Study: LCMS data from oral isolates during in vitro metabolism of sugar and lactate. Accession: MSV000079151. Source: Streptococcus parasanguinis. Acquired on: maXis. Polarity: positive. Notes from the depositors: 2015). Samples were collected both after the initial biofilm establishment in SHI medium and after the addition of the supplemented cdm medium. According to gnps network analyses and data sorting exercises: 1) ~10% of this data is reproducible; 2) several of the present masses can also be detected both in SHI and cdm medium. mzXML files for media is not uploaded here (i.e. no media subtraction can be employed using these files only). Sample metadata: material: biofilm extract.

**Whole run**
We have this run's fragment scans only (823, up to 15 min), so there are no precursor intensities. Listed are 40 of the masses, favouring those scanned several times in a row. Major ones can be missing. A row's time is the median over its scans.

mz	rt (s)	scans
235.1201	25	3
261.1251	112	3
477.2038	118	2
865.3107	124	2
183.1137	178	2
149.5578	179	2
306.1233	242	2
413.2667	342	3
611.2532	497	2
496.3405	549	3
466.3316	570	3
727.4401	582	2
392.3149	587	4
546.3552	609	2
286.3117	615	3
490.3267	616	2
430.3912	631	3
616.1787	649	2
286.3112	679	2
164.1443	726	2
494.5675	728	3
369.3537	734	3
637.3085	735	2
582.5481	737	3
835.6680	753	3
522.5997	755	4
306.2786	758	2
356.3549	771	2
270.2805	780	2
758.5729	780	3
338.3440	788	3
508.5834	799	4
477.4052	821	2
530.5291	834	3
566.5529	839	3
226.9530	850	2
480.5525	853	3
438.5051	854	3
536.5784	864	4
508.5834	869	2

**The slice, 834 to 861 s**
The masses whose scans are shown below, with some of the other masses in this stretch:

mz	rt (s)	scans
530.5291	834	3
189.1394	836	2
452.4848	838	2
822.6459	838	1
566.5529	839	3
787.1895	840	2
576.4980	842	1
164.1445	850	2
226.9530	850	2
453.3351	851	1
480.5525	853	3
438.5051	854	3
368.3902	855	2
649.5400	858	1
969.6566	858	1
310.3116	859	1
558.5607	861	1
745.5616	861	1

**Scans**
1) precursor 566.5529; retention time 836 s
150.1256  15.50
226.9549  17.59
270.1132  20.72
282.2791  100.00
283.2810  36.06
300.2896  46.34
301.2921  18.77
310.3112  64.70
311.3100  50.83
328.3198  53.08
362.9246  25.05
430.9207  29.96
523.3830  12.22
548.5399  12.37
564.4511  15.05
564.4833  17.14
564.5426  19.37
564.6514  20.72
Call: Tentative composition C36H72NO3+.

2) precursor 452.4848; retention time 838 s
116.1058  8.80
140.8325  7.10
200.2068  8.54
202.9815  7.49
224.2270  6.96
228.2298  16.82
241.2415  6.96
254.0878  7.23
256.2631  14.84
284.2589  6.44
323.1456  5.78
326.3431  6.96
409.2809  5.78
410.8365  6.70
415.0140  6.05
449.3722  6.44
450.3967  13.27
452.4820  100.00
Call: Tentative composition C30H62NO+.

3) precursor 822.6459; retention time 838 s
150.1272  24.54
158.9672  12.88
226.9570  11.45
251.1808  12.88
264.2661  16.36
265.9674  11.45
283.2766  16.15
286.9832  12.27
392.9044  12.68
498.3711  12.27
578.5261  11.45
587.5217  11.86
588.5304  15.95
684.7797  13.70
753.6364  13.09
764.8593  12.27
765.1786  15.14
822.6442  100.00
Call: Tentative composition C46H89NNaO9+. This ion alone may not settle the call.

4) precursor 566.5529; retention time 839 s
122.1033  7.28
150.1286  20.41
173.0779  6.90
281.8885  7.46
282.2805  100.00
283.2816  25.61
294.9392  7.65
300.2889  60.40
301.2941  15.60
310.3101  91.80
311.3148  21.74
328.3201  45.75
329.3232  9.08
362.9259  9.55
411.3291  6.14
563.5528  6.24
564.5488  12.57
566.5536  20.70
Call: Tentative composition C36H72NO3+. Confidence 0.84.
Peak formulas, by exact mass: 150.1286 = C10H16N+; 282.2805 = C18H36NO+; 300.2889 = C18H38NO2+; 310.3101 = C20H40NO+; 328.3201 = C20H42NO2+; 566.5536 = C36H72NO3+ precursor

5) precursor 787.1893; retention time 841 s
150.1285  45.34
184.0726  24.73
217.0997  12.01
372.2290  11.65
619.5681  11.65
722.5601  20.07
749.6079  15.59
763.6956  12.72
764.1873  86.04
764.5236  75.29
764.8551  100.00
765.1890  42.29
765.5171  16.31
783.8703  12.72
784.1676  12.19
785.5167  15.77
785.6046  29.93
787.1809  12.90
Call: Small ions: 150.1285 C10H16N+. No formula scored well. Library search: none.

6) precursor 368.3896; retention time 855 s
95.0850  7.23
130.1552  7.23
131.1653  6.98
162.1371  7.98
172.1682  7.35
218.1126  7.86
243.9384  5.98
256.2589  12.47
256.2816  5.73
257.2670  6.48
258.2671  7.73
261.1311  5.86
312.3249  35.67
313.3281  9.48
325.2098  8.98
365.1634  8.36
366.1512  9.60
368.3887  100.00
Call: Tentative composition C24H50NO+.

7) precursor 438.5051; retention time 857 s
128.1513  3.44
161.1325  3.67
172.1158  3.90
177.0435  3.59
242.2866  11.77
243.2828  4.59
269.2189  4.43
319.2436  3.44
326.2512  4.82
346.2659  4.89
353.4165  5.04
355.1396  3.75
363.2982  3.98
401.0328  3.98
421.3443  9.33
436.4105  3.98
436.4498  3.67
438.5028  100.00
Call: Tentative composition C30H64N+. A better scan would help confirm this.

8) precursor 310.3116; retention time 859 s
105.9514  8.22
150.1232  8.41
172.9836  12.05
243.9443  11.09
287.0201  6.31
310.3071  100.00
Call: Tentative composition C20H40NO+. Possibly formed in the source.

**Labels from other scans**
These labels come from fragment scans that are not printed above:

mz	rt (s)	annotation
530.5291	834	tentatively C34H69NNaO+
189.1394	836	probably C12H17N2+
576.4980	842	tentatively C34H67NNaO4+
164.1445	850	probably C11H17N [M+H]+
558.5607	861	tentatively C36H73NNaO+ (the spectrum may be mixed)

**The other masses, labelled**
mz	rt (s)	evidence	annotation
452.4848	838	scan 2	tentatively C30H62NO+
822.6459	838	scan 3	tentatively C46H89NNaO9+
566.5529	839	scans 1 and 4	tentatively C36H72NO3+
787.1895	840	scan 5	not assigned
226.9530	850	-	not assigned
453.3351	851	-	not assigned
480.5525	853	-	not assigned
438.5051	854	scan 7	tentatively C30H64N+
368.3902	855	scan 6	tentatively C24H50NO+
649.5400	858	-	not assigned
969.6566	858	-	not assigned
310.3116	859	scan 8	tentatively C20H40NO+
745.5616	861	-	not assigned